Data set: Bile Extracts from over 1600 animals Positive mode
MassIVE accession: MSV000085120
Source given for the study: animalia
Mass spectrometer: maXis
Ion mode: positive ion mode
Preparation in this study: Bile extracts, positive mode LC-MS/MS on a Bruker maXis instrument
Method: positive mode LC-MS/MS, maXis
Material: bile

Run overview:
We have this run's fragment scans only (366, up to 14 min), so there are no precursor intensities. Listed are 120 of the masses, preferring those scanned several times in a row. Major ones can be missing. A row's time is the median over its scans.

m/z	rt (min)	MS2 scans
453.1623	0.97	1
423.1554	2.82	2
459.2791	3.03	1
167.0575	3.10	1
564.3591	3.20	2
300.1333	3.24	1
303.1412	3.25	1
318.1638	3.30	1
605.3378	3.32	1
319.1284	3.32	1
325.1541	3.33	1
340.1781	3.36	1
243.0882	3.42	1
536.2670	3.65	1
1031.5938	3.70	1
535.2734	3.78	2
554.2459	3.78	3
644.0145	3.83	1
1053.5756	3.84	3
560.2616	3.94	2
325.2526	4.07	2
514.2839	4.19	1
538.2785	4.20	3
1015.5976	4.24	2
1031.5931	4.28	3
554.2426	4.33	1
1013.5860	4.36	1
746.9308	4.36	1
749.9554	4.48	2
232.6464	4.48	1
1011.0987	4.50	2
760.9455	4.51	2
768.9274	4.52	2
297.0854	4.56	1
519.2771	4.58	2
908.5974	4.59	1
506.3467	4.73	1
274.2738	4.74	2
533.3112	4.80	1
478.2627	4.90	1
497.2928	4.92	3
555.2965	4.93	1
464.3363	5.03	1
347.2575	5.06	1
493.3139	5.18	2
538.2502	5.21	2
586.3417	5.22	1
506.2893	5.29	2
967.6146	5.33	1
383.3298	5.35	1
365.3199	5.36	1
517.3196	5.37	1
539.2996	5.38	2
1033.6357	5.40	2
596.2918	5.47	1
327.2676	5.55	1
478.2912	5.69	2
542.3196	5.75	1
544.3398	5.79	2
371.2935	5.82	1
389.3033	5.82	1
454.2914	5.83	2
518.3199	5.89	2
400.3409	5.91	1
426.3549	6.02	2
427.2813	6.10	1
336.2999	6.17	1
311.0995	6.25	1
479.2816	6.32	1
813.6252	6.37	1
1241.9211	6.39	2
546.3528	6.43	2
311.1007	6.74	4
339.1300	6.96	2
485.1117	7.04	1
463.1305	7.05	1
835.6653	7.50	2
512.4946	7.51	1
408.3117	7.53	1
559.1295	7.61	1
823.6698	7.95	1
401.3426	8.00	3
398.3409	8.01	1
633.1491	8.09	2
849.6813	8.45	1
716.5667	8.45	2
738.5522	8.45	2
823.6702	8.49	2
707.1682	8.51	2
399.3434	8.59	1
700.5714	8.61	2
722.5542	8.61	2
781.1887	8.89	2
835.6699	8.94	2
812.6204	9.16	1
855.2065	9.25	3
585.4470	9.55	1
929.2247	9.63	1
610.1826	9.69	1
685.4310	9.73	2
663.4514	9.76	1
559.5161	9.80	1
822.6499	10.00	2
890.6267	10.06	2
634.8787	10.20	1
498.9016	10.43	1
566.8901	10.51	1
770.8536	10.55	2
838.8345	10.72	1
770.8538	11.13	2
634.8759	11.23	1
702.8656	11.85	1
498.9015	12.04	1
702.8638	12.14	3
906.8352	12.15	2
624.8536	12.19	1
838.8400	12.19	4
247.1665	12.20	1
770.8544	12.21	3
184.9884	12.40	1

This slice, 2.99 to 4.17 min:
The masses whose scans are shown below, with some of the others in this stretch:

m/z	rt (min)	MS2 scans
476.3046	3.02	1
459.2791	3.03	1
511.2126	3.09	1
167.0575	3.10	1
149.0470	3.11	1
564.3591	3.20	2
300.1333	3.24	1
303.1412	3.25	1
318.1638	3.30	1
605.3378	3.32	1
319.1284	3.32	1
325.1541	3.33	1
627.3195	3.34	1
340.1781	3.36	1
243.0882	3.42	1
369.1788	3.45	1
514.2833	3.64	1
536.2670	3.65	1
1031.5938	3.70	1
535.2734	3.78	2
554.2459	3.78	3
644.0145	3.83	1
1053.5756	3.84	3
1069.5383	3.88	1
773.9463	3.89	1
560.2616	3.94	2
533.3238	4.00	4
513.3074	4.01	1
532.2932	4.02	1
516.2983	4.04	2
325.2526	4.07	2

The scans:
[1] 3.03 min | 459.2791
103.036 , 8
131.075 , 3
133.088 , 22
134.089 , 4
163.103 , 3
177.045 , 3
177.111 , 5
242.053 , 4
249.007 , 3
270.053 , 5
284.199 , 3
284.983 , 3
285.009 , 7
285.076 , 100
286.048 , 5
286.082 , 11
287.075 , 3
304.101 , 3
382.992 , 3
Composition C20H43O11+; not identified further. This scan alone may not settle the call. Some main peaks are unassigned, so the spectrum may be mixed.

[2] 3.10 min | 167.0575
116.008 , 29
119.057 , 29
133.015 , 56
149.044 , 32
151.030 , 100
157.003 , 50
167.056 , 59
Tentative composition C6H15OS2+. Another ion of the same compound would help confirm this.

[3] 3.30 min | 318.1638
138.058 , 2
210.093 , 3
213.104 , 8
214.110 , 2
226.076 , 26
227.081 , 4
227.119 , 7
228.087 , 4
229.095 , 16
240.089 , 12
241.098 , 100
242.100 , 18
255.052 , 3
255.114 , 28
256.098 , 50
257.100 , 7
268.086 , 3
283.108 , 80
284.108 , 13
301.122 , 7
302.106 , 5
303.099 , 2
Probably not a sample metabolite as such: calcium adduct ion, CaC13H30N2O2S+. Estimated probability 0.60.

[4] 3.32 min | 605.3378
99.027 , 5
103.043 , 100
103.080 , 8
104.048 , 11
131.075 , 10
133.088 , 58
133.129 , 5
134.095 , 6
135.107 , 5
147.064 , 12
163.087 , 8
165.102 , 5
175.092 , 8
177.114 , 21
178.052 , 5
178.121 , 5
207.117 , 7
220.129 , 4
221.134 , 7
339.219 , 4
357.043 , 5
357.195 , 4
Tentative composition C26H53O15+.

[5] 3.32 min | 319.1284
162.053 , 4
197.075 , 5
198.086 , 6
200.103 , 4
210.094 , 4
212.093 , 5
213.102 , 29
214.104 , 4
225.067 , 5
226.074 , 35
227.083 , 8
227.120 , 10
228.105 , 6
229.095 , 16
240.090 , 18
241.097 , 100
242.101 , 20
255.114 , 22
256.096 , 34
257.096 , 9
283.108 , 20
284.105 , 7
Likely formula C16H18N2O5 ([M+H]+, ion C16H19N2O5+). Estimated probability 0.93.
Assigned peaks: 210.094 C14H12NO+; 212.093 C10H14NO4+; 213.102 C13H13N2O+; 225.067 C13H9N2O2+; 226.074 C10H12NO5+; 227.083 C13H11N2O2+; 227.120 C14H15N2O+; 228.105 C14H14NO2+; 241.097 C14H13N2O2+; 255.114 C15H15N2O2+; 256.096 C15H14NO3+; 283.108 C16H15N2O3+
Candidates for C16H18N2O5 [M+H]+, with the chance of each: C=CC1=C(C)C(O)(C=C2NC(=O)C(CCC(=O)O)=C2C)NC1=O, p=0.10; C=CC1=C(C)C(=O)NC1(O)C=C1NC(=O)C(CCC(=O)O)=C1C, p=0.08; C=CC1=C(C)C(=O)NC1=CC1(O)NC(=O)C(CCC(=O)O)=C1C, p=0.05; other, p=0.77

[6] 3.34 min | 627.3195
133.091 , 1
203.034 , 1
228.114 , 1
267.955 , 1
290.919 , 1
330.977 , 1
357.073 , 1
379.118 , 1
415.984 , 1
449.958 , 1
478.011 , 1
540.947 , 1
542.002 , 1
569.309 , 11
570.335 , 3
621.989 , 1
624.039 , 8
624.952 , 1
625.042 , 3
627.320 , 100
Tentative composition C26H52NaO15+. Another ion of the same compound would help confirm this.

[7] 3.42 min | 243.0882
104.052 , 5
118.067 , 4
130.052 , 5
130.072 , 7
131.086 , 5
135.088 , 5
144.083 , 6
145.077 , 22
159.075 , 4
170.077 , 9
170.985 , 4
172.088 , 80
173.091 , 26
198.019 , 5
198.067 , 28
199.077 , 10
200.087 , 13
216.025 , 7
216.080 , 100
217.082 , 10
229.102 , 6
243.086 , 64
[M+H]+ of C12H10N4O2. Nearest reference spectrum lumichrome, Cc1cc2nc3[nH]c(=O)[nH]c(=O)c3nc2cc1C; the fit is partial, so an isomer is as likely.
Assigned peaks: 118.067 C8H8N+; 145.077 C9H9N2+; 172.088 C10H10N3+; 198.067 C11H8N3O+; 216.080 C11H10N3O2+

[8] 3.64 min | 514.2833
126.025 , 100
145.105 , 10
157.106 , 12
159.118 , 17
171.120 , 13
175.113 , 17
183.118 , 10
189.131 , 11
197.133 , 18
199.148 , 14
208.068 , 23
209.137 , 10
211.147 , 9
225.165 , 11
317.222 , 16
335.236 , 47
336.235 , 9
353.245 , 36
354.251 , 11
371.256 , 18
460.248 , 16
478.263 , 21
Likely formula C26H43NO7S ([M+H]+, ion C26H44NO7S+). Estimated probability 0.77.
Assigned peaks: 145.105 C8H17S+; 157.106 C9H17S+; 159.118 C12H15+; 171.120 C10H19S+; 175.113 C12H15O+; 183.118 C14H15+; 189.131 C10H21OS+; 197.133 C15H17+; 199.148 C15H19+; 211.147 C16H19+; 225.165 C17H21+; 335.236 C24H31O+; 353.245 C24H33O2+; 478.263 C26H40NO5S+
Candidates for C26H43NO7S [M+H]+, with the chance of each: 7-oxo-taurodeoxycholate, CC(CCC(=O)NCCS(=O)(=O)O)C1CCC2C3C(=O)CC4CC(O)CCC4(C)C3CC(O)C12C, p=0.11; CC(CCC(=O)NCCS(=O)(=O)O)C1CCC2C3C(=O)C(O)C4CC(O)CCC4(C)C3CCC12C (in silico), p=0.06; other, p=0.83

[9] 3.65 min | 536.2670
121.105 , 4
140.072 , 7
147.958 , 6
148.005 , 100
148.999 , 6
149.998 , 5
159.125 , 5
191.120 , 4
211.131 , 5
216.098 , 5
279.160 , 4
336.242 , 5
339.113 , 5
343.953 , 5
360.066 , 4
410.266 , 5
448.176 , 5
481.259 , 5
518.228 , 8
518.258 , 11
Comes out with scan 8, and together they fit one molecule, C26H43NO7S, as [M+H]+ there and [M+Na]+ here. The ion is then C26H43NNaO7S+.
Assigned peaks: 140.072 C7H10NO2+; 149.998 C5H5NNaOS+; 211.131 C10H20NaO3+; 336.242 C16H34NO6+; 448.176 C21H31NNaO6S+; 481.259 C24H42NaO6S+; 518.258 C26H41NNaO6S+
Candidates for C26H43NO7S [M+Na]+, with the chance of each: 7-oxo-taurodeoxycholate, CC(CCC(=O)NCCS(=O)(=O)O)C1CCC2C3C(=O)CC4CC(O)CCC4(C)C3CC(O)C12C, p=0.19; other, p=0.81

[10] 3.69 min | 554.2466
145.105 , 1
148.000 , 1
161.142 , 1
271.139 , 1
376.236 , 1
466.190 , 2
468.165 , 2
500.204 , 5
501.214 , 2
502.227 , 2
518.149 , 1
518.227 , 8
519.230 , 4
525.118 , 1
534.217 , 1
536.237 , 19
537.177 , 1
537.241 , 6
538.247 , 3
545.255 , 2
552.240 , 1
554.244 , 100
Losses from the precursor: H2O to 536.237, 2 H2O to 518.227. Formula candidates: C23H40NO14+ 0.55. Top candidate: [M+H]+ of C23H39NO14. Under C23H40NO14+: fragments: 536.237 C23H38NO13+, 518.227 C23H36NO12+, 500.204 C19H34NO14+, 466.190 C19H32NO12+, 376.236 C18H34NO7+, 271.139 C10H23O8+. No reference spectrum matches.

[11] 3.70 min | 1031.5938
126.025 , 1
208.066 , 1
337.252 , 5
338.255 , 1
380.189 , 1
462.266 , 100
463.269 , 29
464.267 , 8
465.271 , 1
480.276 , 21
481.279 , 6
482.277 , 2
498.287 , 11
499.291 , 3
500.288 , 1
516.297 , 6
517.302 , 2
Composition C52H91N2O14S2+; not identified further. Estimated probability 1.00.

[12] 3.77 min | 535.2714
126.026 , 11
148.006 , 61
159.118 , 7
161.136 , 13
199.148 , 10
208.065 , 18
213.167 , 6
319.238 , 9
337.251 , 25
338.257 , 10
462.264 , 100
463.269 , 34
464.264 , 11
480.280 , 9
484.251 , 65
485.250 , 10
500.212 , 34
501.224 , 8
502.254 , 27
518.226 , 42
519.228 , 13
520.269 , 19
Tentative composition C27H44NaO7S+. Another ion of the same compound would help confirm this.

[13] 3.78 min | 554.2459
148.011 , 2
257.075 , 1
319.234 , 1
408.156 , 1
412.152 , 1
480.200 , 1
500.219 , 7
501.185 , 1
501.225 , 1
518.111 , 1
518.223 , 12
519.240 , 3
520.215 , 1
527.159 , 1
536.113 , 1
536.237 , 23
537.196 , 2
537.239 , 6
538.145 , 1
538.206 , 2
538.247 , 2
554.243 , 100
Losses from the precursor: H2O to 536.237, 3 H2O to 500.219. No formula scored well. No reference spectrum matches.

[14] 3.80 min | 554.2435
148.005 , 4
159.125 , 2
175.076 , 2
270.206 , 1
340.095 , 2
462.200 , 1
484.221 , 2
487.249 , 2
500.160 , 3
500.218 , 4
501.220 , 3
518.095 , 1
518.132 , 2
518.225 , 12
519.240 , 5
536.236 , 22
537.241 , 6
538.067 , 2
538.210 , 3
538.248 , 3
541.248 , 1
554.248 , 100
Losses from the precursor: H2O to 536.236, 2 H2O to 518.225, 3 H2O to 500.218. Formula candidates: C27H42NO7P2+ 0.90. Top candidate: [M+H]+ of C27H41NO7P2. Under C27H42NO7P2+: assigned product ions: 538.210 C26H38NO7P2+, 536.236 C27H40NO6P2+, 518.225 C27H38NO5P2+, 501.220 C24H39O7P2+, 462.200 C24H34NO4P2+, 270.206 C15H28NO3+, 175.076 C11H11O2+. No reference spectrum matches.

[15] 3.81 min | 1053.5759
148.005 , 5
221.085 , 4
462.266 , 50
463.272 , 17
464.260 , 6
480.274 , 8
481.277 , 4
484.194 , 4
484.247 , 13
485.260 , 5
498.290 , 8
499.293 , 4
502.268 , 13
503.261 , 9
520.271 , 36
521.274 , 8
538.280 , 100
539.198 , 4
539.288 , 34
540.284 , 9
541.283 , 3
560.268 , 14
Composition C52H90N2NaO14S2+; not identified further. Some main peaks are unassigned, so the spectrum may be mixed.

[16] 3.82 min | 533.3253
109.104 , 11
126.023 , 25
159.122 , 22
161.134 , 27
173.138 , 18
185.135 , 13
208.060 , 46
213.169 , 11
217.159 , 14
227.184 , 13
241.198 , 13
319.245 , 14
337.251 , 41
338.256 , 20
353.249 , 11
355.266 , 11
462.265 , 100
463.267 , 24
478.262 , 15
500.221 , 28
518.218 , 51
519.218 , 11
Likely Taurocholic acid, CC(CCC(=O)NCCS(=O)(=O)O)C1CCC2C3C(O)CC4CC(O)CCC4(C)C3CC(O)C12C or a close isomer (C26H45NO7S, [M+NH4]+). Estimated probability 0.82. Likely class: Steroids and steroid derivatives. This scan alone may not settle the call.
Assigned peaks: 126.023 C2H8NO3S+; 159.122 C9H19S+; 161.134 C12H17+; 173.138 C10H21S+; 208.060 C10H10NO4+; 213.169 C13H25S+; 217.159 C15H21O+; 227.184 C14H27S+
Candidates for C26H45NO7S [M+NH4]+, with the chance of each: Taurocholic acid, CC(CCC(=O)NCCS(=O)(=O)O)C1CCC2C3C(O)CC4CC(O)CCC4(C)C3CC(O)C12C, p=0.39; CC(CCC(=O)NCCS(=O)(=O)O)C1CCC2(O)C3C(O)CC4CC(O)CCC4(C)C3CCC12C, p=0.08; CC(CCC(=O)NCCS(=O)(=O)O)C1CCC2C3(O)CCC4CC(O)CCC4(C)C3CC(O)C12C, p=0.06; CC(CCC(=O)NCCS(=O)(=O)O)C1CCC2C3C(O)CC4CC(O)CCC4(C)C3(O)CCC12C, p=0.04; CC(CCC(=O)NCCS(=O)(=O)O)C1CCC2C3C(O)CC4CC(O)CCC4(C)C3C(O)CC12C, p=0.03; other, p=0.40

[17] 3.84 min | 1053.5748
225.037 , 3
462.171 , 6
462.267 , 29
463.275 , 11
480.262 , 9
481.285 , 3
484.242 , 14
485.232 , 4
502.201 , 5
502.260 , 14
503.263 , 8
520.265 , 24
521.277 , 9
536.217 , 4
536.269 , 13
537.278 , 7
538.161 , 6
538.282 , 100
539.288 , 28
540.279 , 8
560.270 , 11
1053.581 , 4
Composition C52H90N2NaO14S2+; not identified further. Some main peaks are unassigned, so the spectrum may be mixed.

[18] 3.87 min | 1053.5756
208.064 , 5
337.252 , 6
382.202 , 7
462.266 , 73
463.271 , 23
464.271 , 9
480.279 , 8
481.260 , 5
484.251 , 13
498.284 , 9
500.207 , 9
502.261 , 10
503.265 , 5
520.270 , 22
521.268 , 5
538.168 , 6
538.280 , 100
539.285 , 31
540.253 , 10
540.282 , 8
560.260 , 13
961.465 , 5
Composition C52H90N2NaO14S2+; not identified further. Some main peaks are unassigned, so the spectrum may be mixed.

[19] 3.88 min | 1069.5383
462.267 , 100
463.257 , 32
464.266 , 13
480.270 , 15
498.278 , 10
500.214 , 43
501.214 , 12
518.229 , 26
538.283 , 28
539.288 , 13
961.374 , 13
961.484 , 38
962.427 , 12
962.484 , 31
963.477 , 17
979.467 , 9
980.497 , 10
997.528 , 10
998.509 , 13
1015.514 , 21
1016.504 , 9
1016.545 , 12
Tentative composition C52H90KN2O14S2+. Another ion of the same compound would help confirm this. Estimated probability 0.70.
Assigned peaks: 979.467 C49H80KO13S2+; 980.497 C49H83KNO12S2+; 998.509 C49H85KNO13S2+; 1015.514 C52H84KN2O11S2+; 1016.504 C52H83KNO12S2+

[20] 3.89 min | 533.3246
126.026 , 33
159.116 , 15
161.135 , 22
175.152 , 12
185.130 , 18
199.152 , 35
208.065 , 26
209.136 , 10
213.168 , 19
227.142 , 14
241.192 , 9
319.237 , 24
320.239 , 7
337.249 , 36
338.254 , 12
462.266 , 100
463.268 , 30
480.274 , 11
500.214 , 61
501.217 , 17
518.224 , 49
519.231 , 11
Likely Taurocholic acid, CC(CCC(=O)NCCS(=O)(=O)O)C1CCC2C3C(O)CC4CC(O)CCC4(C)C3CC(O)C12C or a close isomer (C26H45NO7S, [M+NH4]+). Estimated probability 0.85. Likely class: Steroids and steroid derivatives. This scan alone may not settle the call.
Assigned peaks: 159.116 C12H15+; 161.135 C9H21S+; 175.152 C10H23S+; 185.130 C9H17N2O2+; 199.152 C12H23S+; 208.065 C7H14NO4S+; 209.136 C13H21S+; 213.168 C13H25S+; 241.192 C13H25N2O2+; 319.237 C19H31N2O2+; 337.249 C19H33N2O3+
Candidates for C26H45NO7S [M+NH4]+, with the chance of each: Taurocholic acid, CC(CCC(=O)NCCS(=O)(=O)O)C1CCC2C3C(O)CC4CC(O)CCC4(C)C3CC(O)C12C, p=0.43; CC(CCC(=O)NCCS(=O)(=O)O)C1CCC2(O)C3C(O)CC4CC(O)CCC4(C)C3CCC12C, p=0.09; CC(CCC(=O)NCCS(=O)(=O)O)C1CCC2C3(O)CCC4CC(O)CCC4(C)C3CC(O)C12C, p=0.07; CC(CCC(=O)NCCS(=O)(=O)O)C1CCC2C3C(O)CC4CC(O)CCC4(C)C3(O)CCC12C, p=0.04; CC(CCC(=O)NCCS(=O)(=O)O)C1CCC2C3C(O)CC4CC(O)CCC4(C)C3C(O)CC12C, p=0.04; other, p=0.33

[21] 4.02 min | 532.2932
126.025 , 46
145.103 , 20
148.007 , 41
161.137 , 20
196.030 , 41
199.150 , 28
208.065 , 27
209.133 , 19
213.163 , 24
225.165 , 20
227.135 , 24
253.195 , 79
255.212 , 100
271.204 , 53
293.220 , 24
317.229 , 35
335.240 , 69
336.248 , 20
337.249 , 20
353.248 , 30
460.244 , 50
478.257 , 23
Likely formula C26H45NO8S ([M+H]+, ion C26H46NO8S+). Estimated probability 0.94.
Assigned peaks: 145.103 C11H13+; 148.007 C4H6NO3S+; 161.137 C9H21S+; 196.030 C5H10NO5S+; 199.150 C15H19+; 208.065 C7H14NO4S+; 209.133 C16H17+; 213.163 C16H21+; 225.165 C17H21+; 253.195 C19H25+; 255.212 C19H27+; 271.204 C19H27O+; 353.248 C24H33O2+

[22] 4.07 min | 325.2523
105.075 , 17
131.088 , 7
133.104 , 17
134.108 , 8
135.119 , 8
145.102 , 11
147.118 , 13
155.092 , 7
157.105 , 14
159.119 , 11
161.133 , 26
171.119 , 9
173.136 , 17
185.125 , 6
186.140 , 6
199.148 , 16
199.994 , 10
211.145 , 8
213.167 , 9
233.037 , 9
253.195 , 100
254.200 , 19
Tentative composition C23H33O+. Estimated probability 0.54.
Assigned peaks: 145.102 C11H13+; 147.118 C11H15+; 159.119 C12H15+; 161.133 C12H17+; 171.119 C13H15+; 199.148 C15H19+; 253.195 C19H25+
Candidates for C23H32O [M+H]+, with the chance of each: C=CC1CC2=CCC3C4CCC(=O)C4(C)CCC3C2(C)CC1C=C, p=0.15; C=CC1CCC2(C)C(=CCC3C4CCC(=O)C4(C)CCC32)C1C=C, p=0.08; other, p=0.77

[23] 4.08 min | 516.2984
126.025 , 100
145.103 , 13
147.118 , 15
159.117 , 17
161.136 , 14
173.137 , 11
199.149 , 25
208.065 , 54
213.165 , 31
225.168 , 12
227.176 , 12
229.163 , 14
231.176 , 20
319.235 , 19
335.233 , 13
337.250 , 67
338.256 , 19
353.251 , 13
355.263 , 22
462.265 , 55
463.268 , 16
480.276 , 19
This mass peaks at the same time as that of scan 16, and together they fit one molecule, C26H45NO7S, as [M+NH4]+ there and [M+H]+ here. Going by this scan only: [M+H]+, C26H45NO7S, C1(O)C(O)C2CC(O)CCC2(C)C2CCC3(C)C(C(C)CCC(=O)NCCS(=O)(=O)O)CCC3C12, taurohyocholic acid [level 2].
Assigned peaks: 145.103 C11H13+; 147.118 C11H15+; 159.117 C12H15+; 161.136 C9H21S+; 173.137 C10H21S+; 199.149 C15H19+; 208.065 C7H14NO4S+ from *C(C)CCC(=O)NCCS(=O)(=O)O; 213.165 C16H21+; 225.168 C14H25S+; 229.163 C13H25OS+; 337.250 C24H33O+; 355.263 C24H35O2+; 480.276 C26H42NO5S+

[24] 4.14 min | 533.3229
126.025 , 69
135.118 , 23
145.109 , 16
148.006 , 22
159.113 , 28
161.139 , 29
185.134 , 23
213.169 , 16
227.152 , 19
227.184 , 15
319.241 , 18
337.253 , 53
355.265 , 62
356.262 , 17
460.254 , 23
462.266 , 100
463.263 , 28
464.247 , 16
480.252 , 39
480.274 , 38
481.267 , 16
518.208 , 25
Likely formula C26H45NO7S ([M+NH4]+, ion C26H49N2O7S+). Estimated probability 0.96.
Assigned peaks: 135.118 C10H15+; 148.006 C4H6NO3S+; 159.113 C7H15N2O2+; 185.134 C14H17+; 213.169 C13H25S+; 227.184 C14H27S+; 463.263 C25H39N2O4S+
Candidates for C26H45NO7S [M+NH4]+, with the chance of each: CC(CCC(=O)NCCS(=O)(=O)O)C1CCC2C3(O)CCC4CC(O)CCC4(C)C3CC(O)C12C, p=0.07; taurohyocholic acid, CC(CCC(=O)NCCS(=O)(=O)O)C1CCC2C3C(O)C(O)C4CC(O)CCC4(C)C3CCC12C, p=0.06; CC(CCC(=O)O)C1CCC2C3C(O)CC4CC(NCCS(=O)(=O)O)CCC4(C)C3CC(O)C12C, p=0.04; other, p=0.83

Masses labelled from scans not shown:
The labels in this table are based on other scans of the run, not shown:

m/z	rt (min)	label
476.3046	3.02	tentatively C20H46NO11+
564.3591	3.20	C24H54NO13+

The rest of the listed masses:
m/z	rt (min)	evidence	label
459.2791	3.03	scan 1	probably C20H43O11+ (the spectrum may be mixed)
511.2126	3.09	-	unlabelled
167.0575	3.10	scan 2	tentatively C6H15OS2+
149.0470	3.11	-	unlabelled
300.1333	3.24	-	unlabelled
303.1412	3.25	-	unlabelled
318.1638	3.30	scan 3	probably a calcium adduct ion
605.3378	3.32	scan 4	tentatively C26H53O15+
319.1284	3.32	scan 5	probably C16H18N2O5 [M+H]+
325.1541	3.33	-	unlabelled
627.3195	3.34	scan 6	tentatively C26H52NaO15+
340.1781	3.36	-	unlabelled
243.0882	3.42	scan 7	tentatively lumichrome or an isomer, C12H10N4O2 [M+H]+
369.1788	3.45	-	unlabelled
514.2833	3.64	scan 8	probably C26H43NO7S [M+H]+
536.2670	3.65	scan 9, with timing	probably [M+Na]+ of the molecule that gives 514.2833 (C26H43NO7S)
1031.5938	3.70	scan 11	C52H91N2O14S2+
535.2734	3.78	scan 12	tentatively C27H44NaO7S+
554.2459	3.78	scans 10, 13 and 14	unlabelled
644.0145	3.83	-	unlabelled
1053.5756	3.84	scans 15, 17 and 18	probably C52H90N2NaO14S2+ (the spectrum may be mixed)
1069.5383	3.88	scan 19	tentatively C52H90KN2O14S2+
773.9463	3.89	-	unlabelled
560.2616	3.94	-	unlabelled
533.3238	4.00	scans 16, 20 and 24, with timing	likely Taurocholic acid or an isomer, C26H45NO7S [M+NH4]+, though it may just be [M+NH4]+ of the molecule that gives 516.2983 (putatively taurohyocholic acid)
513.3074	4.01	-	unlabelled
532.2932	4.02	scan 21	probably C26H45NO8S [M+H]+
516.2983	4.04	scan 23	putatively taurohyocholic acid, C26H45NO7S [M+H]+
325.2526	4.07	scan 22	tentatively C23H33O+

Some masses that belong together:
- At 3.64 min, 2 masses probably come from one molecule, C26H43NO7S: 514.2833 [M+H]+ and 536.2670 [M+Na]+.